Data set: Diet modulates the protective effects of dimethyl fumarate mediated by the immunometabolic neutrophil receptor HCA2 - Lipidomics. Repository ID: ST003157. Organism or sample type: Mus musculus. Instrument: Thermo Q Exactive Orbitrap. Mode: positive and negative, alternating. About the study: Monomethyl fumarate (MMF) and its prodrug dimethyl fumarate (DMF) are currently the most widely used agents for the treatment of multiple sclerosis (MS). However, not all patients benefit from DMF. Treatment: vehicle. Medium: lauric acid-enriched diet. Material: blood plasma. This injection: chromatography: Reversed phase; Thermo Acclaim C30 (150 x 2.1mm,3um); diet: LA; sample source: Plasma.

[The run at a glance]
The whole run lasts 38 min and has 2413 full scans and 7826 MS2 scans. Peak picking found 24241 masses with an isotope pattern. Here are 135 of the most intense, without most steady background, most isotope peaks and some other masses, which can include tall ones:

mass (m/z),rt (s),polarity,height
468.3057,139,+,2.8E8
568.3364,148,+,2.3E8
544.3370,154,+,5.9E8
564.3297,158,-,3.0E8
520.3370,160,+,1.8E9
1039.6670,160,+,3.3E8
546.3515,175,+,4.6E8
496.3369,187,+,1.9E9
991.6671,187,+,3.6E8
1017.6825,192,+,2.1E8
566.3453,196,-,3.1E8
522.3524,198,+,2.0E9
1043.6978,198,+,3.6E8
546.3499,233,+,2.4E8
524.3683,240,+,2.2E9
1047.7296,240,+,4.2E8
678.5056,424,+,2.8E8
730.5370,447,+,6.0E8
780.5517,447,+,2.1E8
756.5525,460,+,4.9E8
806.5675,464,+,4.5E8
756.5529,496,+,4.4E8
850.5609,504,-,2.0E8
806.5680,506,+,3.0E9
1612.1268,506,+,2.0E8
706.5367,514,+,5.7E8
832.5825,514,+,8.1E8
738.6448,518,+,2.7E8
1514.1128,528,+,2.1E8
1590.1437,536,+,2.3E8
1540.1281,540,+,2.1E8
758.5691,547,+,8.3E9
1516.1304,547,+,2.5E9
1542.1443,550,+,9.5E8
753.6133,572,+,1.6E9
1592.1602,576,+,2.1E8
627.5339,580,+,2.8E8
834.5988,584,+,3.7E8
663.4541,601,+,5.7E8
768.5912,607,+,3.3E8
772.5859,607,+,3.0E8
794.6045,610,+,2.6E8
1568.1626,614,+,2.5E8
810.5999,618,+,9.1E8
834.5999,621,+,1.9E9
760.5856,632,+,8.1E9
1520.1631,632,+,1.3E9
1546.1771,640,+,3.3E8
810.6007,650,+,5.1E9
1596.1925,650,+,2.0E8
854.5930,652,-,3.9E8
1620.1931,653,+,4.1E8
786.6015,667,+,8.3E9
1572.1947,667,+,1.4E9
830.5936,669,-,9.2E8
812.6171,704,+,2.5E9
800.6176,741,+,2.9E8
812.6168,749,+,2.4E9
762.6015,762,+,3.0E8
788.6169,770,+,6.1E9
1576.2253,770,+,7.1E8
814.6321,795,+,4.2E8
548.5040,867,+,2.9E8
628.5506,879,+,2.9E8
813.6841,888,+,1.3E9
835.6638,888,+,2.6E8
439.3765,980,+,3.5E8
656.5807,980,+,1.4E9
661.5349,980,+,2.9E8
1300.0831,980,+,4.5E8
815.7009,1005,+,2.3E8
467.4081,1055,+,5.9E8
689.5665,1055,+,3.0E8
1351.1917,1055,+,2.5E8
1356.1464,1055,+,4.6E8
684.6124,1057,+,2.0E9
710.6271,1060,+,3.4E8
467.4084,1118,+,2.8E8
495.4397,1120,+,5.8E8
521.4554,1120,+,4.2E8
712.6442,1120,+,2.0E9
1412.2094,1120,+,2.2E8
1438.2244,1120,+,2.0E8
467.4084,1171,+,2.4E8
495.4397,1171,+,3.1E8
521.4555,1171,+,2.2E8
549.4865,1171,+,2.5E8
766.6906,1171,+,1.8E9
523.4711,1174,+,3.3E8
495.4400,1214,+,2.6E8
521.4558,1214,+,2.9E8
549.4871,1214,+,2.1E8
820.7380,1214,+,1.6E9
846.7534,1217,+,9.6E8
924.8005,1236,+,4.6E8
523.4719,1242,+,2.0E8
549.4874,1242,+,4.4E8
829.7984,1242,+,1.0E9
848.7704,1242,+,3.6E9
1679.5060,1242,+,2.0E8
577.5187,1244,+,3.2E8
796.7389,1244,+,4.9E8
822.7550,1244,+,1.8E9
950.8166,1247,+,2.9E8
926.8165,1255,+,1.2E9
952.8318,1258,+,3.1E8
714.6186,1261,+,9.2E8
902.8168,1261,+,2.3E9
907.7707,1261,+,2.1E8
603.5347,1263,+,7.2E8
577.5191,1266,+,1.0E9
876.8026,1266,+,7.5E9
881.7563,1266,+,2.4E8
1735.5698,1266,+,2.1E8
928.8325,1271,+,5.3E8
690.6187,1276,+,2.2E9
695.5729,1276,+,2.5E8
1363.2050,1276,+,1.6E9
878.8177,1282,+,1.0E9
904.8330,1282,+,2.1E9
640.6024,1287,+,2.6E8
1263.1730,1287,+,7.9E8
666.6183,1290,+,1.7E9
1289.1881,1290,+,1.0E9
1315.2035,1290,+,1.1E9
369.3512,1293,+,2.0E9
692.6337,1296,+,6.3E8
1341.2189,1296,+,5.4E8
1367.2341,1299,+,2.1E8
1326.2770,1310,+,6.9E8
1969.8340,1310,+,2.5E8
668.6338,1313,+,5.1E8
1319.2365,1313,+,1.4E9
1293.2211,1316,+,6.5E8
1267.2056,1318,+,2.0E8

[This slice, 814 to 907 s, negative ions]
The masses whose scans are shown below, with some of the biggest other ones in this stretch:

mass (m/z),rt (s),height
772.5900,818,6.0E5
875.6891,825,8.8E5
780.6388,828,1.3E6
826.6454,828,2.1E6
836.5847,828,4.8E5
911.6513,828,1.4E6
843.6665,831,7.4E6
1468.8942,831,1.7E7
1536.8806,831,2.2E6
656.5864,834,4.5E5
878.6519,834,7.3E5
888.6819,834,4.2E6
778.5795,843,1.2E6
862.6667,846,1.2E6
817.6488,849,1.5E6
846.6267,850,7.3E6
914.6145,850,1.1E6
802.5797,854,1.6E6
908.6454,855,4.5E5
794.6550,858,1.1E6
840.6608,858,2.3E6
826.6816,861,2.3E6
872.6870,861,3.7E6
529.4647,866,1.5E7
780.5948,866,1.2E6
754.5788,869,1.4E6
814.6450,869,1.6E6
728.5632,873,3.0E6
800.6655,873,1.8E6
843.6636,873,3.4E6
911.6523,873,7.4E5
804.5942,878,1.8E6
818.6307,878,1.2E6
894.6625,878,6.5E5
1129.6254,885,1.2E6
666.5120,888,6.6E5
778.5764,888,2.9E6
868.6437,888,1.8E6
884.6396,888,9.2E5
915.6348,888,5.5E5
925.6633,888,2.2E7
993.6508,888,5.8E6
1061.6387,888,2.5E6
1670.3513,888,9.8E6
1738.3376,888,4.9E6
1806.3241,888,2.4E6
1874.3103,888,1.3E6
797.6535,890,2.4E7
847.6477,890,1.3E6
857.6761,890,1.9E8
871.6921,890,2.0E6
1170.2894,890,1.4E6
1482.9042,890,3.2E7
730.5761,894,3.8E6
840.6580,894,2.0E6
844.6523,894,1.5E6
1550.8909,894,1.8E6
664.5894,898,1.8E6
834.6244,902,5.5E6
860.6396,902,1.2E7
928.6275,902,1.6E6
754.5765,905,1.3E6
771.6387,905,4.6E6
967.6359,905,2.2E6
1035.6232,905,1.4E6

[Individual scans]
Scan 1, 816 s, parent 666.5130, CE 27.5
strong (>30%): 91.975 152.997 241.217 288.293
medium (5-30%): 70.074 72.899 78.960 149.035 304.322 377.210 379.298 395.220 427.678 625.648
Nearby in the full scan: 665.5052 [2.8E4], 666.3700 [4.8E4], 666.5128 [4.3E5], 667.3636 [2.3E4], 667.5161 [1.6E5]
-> Ranked ion formulas (unconfirmed): C35H73NO8P- 0.27.

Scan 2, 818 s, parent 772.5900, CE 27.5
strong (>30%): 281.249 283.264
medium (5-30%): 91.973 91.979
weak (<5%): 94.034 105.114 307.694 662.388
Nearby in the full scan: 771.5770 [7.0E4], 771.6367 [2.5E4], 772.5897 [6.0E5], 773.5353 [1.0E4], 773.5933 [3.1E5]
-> Likely the lipid PE 38:1 (C43H84NO8P, [M-H]-). This scan alone may not settle the call.
Peak formulas, by exact mass: 283.264 = C18H35O2- | 281.249 = C18H33O2-

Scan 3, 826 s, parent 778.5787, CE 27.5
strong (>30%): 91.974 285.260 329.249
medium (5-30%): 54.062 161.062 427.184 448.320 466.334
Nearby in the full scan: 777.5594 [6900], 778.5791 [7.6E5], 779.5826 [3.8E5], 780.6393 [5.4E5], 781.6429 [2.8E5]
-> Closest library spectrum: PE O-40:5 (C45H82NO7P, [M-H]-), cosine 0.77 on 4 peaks; too weak to name it.

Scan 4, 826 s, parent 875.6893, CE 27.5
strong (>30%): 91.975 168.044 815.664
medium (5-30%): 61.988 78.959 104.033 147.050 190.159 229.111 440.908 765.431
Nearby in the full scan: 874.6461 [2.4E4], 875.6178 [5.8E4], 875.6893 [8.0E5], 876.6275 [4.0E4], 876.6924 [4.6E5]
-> Ion formula probably C48H96N2O9P-. This scan alone may not settle the call.
Peak formulas, by exact mass: 815.664 = C46H92N2O7P- (loss of C2H4O2) | 168.044 = C4H11NO4P- | 78.959 = O3P-

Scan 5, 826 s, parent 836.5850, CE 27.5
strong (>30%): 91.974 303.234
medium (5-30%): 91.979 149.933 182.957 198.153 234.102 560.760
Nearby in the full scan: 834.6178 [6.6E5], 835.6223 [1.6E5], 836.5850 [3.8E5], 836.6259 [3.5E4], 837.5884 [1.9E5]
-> Likely formula C46H82NO7P ([M+HCOO]-, ion C47H83NO9P-). Class: Glycerophospholipids.
Peak formulas, by exact mass: 303.234 = C20H31O2-

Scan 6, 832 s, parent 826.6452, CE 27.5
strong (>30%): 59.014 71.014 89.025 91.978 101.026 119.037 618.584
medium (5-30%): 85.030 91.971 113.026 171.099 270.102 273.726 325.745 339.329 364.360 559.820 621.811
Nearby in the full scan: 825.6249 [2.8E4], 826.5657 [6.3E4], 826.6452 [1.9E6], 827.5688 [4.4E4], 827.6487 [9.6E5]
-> Ion formula probably C47H88NO10-. This ion alone may not settle the call.
Peak formulas, by exact mass: 618.584 = C40H76NO3- | 364.360 = C24H46NO- | 339.329 = C22H43O2- | 270.102 = C12H16NO6- | 119.037 = C4H7O4- | 101.026 = C4H5O3- | 89.025 = C3H5O3- | 85.030 = C4H5O2- | 71.014 = C3H3O2- | 59.014 = C2H3O2-

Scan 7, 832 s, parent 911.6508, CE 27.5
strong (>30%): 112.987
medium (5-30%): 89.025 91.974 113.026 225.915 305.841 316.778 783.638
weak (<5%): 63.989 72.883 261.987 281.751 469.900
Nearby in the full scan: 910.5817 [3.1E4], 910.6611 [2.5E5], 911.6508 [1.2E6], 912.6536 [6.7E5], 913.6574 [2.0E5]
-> Ion formula probably C48H93N2NaO10P-. This ion alone may not settle the call.

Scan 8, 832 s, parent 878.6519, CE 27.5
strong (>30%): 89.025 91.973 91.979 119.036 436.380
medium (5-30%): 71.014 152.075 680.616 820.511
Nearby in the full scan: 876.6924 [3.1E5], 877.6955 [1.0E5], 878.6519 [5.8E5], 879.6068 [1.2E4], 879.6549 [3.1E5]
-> Small ions: 89.025 C3H5O3-, 71.014 C3H3O2-. Often a marker: 89.025 (lactate); isomers are possible.

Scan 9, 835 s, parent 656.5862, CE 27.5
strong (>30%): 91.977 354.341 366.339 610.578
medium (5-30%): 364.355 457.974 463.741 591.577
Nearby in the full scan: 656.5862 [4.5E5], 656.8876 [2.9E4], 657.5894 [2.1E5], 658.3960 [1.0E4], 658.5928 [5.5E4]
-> Ion formula probably C39H78NO6-.

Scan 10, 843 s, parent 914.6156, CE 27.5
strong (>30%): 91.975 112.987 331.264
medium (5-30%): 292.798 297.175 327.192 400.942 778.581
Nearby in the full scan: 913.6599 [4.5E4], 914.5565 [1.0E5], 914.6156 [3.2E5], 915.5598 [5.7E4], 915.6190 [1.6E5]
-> Ion formula probably C47H90NNaO12P-. This ion alone may not settle the call.

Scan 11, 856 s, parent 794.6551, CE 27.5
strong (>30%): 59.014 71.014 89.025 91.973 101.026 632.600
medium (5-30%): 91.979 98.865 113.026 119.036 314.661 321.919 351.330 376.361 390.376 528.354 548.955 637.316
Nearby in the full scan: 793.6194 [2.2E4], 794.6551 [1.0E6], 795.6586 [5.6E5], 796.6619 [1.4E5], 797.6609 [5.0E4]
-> Lipid HexCer 41:2;O2 (C47H89NO8, [M-H]-); chains and positions are not fixed.
Peak formulas, by exact mass: 632.600 = C41H78NO3- | 528.354 = C28H50NO8- | 390.376 = C26H48NO- | 376.361 = C25H46NO- | 351.330 = C23H43O2- | 119.036 = C4H7O4- | 113.026 = C5H5O3- | 101.026 = C4H5O3- | 89.025 = C3H5O3- | 71.014 = C3H3O2- | 59.014 = C2H3O2-

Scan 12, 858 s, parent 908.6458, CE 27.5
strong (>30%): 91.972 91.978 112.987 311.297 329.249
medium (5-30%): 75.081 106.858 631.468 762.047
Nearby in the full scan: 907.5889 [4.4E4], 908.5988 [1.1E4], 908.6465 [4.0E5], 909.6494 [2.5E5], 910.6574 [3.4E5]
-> Elutes with scan 11, and the two masses fit one molecule, C47H89NO8, as [M-H]- there and [M+CF3COO]- here. So this ion is probably C49H89F3NO10-.

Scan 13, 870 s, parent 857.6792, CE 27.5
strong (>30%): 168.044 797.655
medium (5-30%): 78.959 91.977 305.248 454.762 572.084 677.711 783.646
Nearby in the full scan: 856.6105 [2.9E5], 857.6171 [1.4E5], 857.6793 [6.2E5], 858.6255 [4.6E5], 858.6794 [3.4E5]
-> Lipid: SM 42:2;O2 (C47H93N2O6P, [M+HCOO]-).
Peak formulas, by exact mass: 797.655 = C46H90N2O6P- (loss of C2H4O2) | 168.044 = C4H11NO4P- | 78.959 = O3P-

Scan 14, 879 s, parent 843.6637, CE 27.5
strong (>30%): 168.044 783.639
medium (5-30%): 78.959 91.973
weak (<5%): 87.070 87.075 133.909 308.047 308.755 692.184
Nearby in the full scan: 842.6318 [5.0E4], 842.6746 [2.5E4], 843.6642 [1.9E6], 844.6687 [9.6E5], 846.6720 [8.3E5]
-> Fragments are those of a sphingomyelin. Mass fits SM 41:2;O2, C46H91N2O6P, as [M+HCOO]-.
Peak formulas, by exact mass: 783.639 = C45H88N2O6P- (loss of C2H4O2) | 168.044 = C4H11NO4P- | 78.959 = O3P-

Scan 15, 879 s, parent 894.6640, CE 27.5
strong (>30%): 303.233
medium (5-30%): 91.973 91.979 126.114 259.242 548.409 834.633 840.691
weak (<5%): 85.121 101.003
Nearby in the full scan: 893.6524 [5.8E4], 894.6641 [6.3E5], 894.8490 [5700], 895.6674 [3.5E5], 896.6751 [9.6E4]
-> A weak lead: PC O-42:5, C50H92NO7P, [M+HCOO]-.
Peak formulas, by exact mass: 548.409 = C29H59NO6P- | 303.233 = C20H31O2- | 259.242 = C19H31-

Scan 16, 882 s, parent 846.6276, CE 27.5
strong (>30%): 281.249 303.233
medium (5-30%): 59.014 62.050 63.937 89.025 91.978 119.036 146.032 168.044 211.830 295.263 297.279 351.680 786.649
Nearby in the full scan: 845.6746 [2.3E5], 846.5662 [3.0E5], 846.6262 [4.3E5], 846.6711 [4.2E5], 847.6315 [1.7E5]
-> Small ions: 89.025 C3H5O3-, 59.014 C2H3O2-. The spectrum may be mixed.

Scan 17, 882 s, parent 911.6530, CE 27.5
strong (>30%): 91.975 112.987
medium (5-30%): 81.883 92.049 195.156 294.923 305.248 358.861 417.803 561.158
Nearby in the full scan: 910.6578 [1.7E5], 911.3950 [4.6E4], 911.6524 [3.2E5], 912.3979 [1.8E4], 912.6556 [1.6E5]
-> Elutes with scan 14, and together they fit one molecule, C46H91N2O6P, as [M+HCOO]- there and [M+HCOO+HCOONa]- here. From this scan alone: A weak lead: SM 41:2;O2, C46H91N2O6P, [M+CF3COO]-. This ion alone may not settle the call.
Peak formulas, by exact mass: 112.987 = C2F3O2-

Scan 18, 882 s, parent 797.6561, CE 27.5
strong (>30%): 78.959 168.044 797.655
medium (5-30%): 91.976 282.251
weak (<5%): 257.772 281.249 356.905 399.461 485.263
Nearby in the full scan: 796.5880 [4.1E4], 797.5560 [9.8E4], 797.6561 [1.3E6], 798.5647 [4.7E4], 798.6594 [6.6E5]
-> This mass peaks at the same time as that of scan 13, which has this ion among its fragments, so it may be a piece formed before the scan. From this scan alone: Likely the lipid SM 41:2;O2 (C46H91N2O6P, [M-H]-).
Peak formulas, by exact mass: 797.655 = C46H90N2O6P- precursor | 168.044 = C4H11NO4P- | 78.959 = O3P-

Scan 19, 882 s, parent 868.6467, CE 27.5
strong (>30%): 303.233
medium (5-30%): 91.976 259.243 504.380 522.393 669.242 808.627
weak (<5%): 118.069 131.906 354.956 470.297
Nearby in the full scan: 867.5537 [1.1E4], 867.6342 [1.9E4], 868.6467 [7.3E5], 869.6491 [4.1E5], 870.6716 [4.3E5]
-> Likely the lipid PC O-40:4 (C48H90NO7P, [M+HCOO]-).
Peak formulas, by exact mass: 808.627 = C47H87NO7P- (loss of C2H4O2) | 522.393 = C27H57NO6P- | 504.380 = C27H55NO5P- | 303.233 = C20H31O2- | 259.243 = C19H31-

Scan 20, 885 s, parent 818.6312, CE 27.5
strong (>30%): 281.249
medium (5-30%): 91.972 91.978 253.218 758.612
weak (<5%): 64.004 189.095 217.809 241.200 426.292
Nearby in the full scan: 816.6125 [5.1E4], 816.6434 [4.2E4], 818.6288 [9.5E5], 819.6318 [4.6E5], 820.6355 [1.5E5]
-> A weak lead: PC O-36:1, C44H88NO7P, [M+HCOO]-. This scan alone may not settle the call.
Peak formulas, by exact mass: 758.612 = C43H85NO7P- (loss of C2H4O2) | 281.249 = C18H33O2- | 253.218 = C16H29O2-

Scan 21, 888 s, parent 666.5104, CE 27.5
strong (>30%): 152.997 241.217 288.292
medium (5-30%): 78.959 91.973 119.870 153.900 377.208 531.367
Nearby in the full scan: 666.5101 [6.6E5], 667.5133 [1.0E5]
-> Ranked ion formulas (unconfirmed): C35H73NO8P- 0.37.

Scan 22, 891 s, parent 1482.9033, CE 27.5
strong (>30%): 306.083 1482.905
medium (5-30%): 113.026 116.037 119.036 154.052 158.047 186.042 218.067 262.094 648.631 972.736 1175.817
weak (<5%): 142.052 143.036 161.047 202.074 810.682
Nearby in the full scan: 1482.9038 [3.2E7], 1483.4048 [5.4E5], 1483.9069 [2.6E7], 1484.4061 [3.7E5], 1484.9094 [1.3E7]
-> Tentatively CCCCCCCCCCCCCC=CC(O)C(COC1OC(CO)C(OC2OC(CO)C(OC3OC(CO)C(O)C(O)C3NC(C)=O)C(OC3(C(=O)O)CC(O)C(NC(=O)CO)C(C(O)C(O)CO)O3)C2O)C(O)C1O)NC(=O)CCCCCCCCCCCCCCCCCCCCCCC or a related isomer (C73H133N3O27, [M-H]-).
Peak formulas, by exact mass: 1482.905 = C73H132N3O27- precursor | 306.083 = C11H16NO9- | 262.094 = C10H16NO7- | 218.067 = C8H12NO6- | 202.074 = C8H12NO5- | 186.042 = C7H8NO5- | 161.047 = C6H9O5- | 158.047 = C6H8NO4- | 154.052 = C7H8NO3- | 143.036 = C6H7O4- | 119.036 = C4H7O4- | 116.037 = C4H6NO3- | 113.026 = C5H5O3-
Structure candidates for C73H133N3O27 [M-H]-, most likely first: CCCCCCCCCCCCCC=CC(O)C(COC1OC(CO)C(OC2OC(CO)C(OC3OC(CO)C(O)C(O)C3NC(C)=O)C(OC3(C(=O)O)CC(O)C(NC(=O)CO)C(C(O)C(O)CO)O3)C2O)C(O)C1O)NC(=O)CCCCCCCCCCCCCCCCCCCCCCC 0.19 | not listed 0.81

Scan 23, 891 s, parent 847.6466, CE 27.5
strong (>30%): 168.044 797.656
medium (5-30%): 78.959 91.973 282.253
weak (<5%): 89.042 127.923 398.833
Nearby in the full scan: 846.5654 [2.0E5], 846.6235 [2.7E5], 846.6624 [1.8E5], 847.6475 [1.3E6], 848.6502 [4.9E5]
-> This mass peaks at the same time as that of scan 13, and the two masses fit one molecule, C47H93N2O6P, as [M+HCOO]- there and [M+Cl]- here. A weak lead: SM 42:2;O2, C47H93N2O6P, [M+Cl]-. This scan alone may not settle the call.

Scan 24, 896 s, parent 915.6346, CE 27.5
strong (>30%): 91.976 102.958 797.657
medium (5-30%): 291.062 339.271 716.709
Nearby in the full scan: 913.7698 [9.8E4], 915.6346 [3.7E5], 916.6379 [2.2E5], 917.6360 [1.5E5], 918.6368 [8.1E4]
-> Ion formula probably C48H94ClN2NaO8P-. This ion alone may not settle the call.

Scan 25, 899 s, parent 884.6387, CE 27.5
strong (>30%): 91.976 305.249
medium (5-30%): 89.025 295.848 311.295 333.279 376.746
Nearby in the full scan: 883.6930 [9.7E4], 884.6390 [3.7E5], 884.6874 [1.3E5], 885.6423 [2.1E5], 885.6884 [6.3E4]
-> Ion formula probably C49H91NO10P-. Class: Glycerophospholipids.
Peak formulas, by exact mass: 333.279 = C22H37O2- | 311.295 = C20H39O2- | 305.249 = C20H33O2- | 89.025 = C3H5O3-

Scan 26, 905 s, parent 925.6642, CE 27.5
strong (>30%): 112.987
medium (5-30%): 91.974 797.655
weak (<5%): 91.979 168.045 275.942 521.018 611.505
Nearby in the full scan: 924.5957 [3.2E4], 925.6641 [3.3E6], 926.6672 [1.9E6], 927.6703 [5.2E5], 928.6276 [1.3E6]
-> This mass peaks at the same time as that of scan 13, and together they fit one molecule, C47H93N2O6P, as [M+HCOO]- there and [M+HCOO+HCOONa]- here. That would make the ion C49H95N2NaO10P-.

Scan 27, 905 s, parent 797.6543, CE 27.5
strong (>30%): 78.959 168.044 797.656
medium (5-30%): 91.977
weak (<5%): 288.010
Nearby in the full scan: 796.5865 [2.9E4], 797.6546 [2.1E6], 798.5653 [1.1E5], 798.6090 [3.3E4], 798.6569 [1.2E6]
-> This mass peaks at the same time as that of scan 13, which has this ion among its fragments, so it may be a piece broken off in the ion source. From this scan alone: Likely the lipid SM 41:2;O2 (C46H91N2O6P, [M-H]-).
Peak formulas, by exact mass: 797.656 = C46H90N2O6P- precursor | 168.044 = C4H11NO4P- | 78.959 = O3P-

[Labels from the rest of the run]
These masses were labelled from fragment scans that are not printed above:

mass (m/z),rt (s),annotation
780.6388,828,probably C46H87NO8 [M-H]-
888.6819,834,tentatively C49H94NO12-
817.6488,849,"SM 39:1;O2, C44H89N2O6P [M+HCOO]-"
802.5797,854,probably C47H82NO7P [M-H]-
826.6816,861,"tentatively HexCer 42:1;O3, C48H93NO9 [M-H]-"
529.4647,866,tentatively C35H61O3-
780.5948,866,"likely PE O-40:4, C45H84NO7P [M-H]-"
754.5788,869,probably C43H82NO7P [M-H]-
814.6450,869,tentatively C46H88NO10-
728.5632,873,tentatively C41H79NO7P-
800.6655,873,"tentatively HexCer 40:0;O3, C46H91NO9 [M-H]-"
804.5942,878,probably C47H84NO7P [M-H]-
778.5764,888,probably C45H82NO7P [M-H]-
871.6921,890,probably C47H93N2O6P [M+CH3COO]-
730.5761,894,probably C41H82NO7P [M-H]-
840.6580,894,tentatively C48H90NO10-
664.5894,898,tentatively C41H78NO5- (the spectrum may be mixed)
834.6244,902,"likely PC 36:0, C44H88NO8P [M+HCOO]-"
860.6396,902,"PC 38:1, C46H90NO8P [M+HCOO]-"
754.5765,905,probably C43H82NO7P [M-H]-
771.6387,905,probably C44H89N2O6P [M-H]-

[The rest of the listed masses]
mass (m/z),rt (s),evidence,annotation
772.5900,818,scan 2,"likely PE 38:1, C43H84NO8P [M-H]-"
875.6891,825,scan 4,tentatively C48H96N2O9P-
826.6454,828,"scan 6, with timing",probably [M+HCOO]- of the molecule that gives 780.6388 (C46H87NO8)
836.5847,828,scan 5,probably C46H82NO7P [M+HCOO]-
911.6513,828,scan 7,tentatively C48H93N2NaO10P-
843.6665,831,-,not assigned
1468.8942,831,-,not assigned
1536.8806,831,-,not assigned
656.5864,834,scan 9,tentatively C39H78NO6-
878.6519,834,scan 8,not assigned
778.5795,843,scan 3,not assigned
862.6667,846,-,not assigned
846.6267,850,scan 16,not assigned
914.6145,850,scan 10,tentatively C47H90NNaO12P-
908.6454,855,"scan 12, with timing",probably [M+CF3COO]- of the molecule that gives 794.6550 (HexCer 41:2;O2)
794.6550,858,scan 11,"HexCer 41:2;O2, C47H89NO8 [M-H]-"
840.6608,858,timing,probably [M+HCOO]- of the molecule that gives 794.6550 (HexCer 41:2;O2)
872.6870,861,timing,probably [M+HCOO]- of the molecule that gives 826.6816 (tentatively HexCer 42:1;O3)
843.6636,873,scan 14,"SM 41:2;O2, C46H91N2O6P [M+HCOO]-"
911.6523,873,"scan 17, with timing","tentatively SM 41:2;O2, C46H91N2O6P [M+CF3COO]-, though it may just be [M+HCOO+HCOONa]- of the molecule that gives 843.6636 (SM 41:2;O2)"
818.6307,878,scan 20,"tentatively PC O-36:1, C44H88NO7P [M+HCOO]-"
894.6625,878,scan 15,"tentatively PC O-42:5, C50H92NO7P [M+HCOO]-"
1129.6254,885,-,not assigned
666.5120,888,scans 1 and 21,not assigned
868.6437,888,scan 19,"likely PC O-40:4, C48H90NO7P [M+HCOO]-"
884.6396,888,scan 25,tentatively C49H91NO10P-
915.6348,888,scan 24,tentatively C48H94ClN2NaO8P-
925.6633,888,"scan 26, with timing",probably [M+HCOO+HCOONa]- of the molecule that gives 857.6761 (SM 42:2;O2)
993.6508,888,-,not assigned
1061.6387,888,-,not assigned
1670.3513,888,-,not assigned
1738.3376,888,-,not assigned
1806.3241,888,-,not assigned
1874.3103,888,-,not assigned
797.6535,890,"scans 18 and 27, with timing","likely SM 41:2;O2, C46H91N2O6P [M-H]-, though it may just be an in-source fragment of the molecule that gives 857.6761 (SM 42:2;O2)"
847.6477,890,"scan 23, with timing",probably [M+Cl]- of the molecule that gives 857.6761 (SM 42:2;O2)
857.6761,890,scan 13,"SM 42:2;O2, C47H93N2O6P [M+HCOO]-"
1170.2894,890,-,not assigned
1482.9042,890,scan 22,"tentatively CCCCCCCCCCCCCC=CC(O)C(COC1OC(CO)C(OC2OC(CO)C(OC3OC(CO)C(O)C(O)C3NC(C)=O)C(OC3(C(=O)O)CC(O)C(NC(=O)CO)C(C(O)C(O)CO)O3)C2O)C(O)C1O)NC(=O)CCCCCCCCCCCCCCCCCCCCCCC or an isomer, C73H133N3O27 [M-H]-"
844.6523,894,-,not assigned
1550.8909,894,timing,probably [M-H+HCOONa]- of the molecule that gives 1482.9042 (C73H133N3O27)
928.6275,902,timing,probably [M+HCOO+HCOONa]- of the molecule that gives 860.6396 (PC 38:1)
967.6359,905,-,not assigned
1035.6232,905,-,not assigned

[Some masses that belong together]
- At 828 s, 2 masses probably come from one molecule, C46H87NO8: 780.6388 [M-H]- and 826.6454 [M+HCOO]-.
- At 858 s, 3 masses probably come from one molecule, HexCer 41:2;O2 (C47H89NO8): 794.6550 [M-H]-, 840.6608 [M+HCOO]- and 908.6454 [M+CF3COO]-.
- At 861 s, 2 masses probably come from one molecule, tentatively HexCer 42:1;O3 (C48H93NO9): 826.6816 [M-H]- and 872.6870 [M+HCOO]-.
- At 890 s, 3 masses probably come from one molecule, SM 42:2;O2 (C47H93N2O6P): 857.6761 [M+HCOO]-, 847.6477 [M+Cl]- and 925.6633 [M+HCOO+HCOONa]-.
- At 890 s, 2 masses probably come from one molecule, tentatively CCCCCCCCCCCCCC=CC(O)C(COC1OC(CO)C(OC2OC(CO)C(OC3OC(CO)C(O)C(O)C3NC(C)=O)C(OC3(C(=O)O)CC(O)C(NC(=O)CO)C(C(O)C(O)CO)O3)C2O)C(O)C1O)NC(=O)CCCCCCCCCCCCCCCCCCCCCCC or an isomer (C73H133N3O27): 1482.9042 [M-H]- and 1550.8909 [M-H+HCOONa]-.
- At 902 s, 2 masses probably come from one molecule, PC 38:1 (C46H90NO8P): 860.6396 [M+HCOO]- and 928.6275 [M+HCOO+HCOONa]-.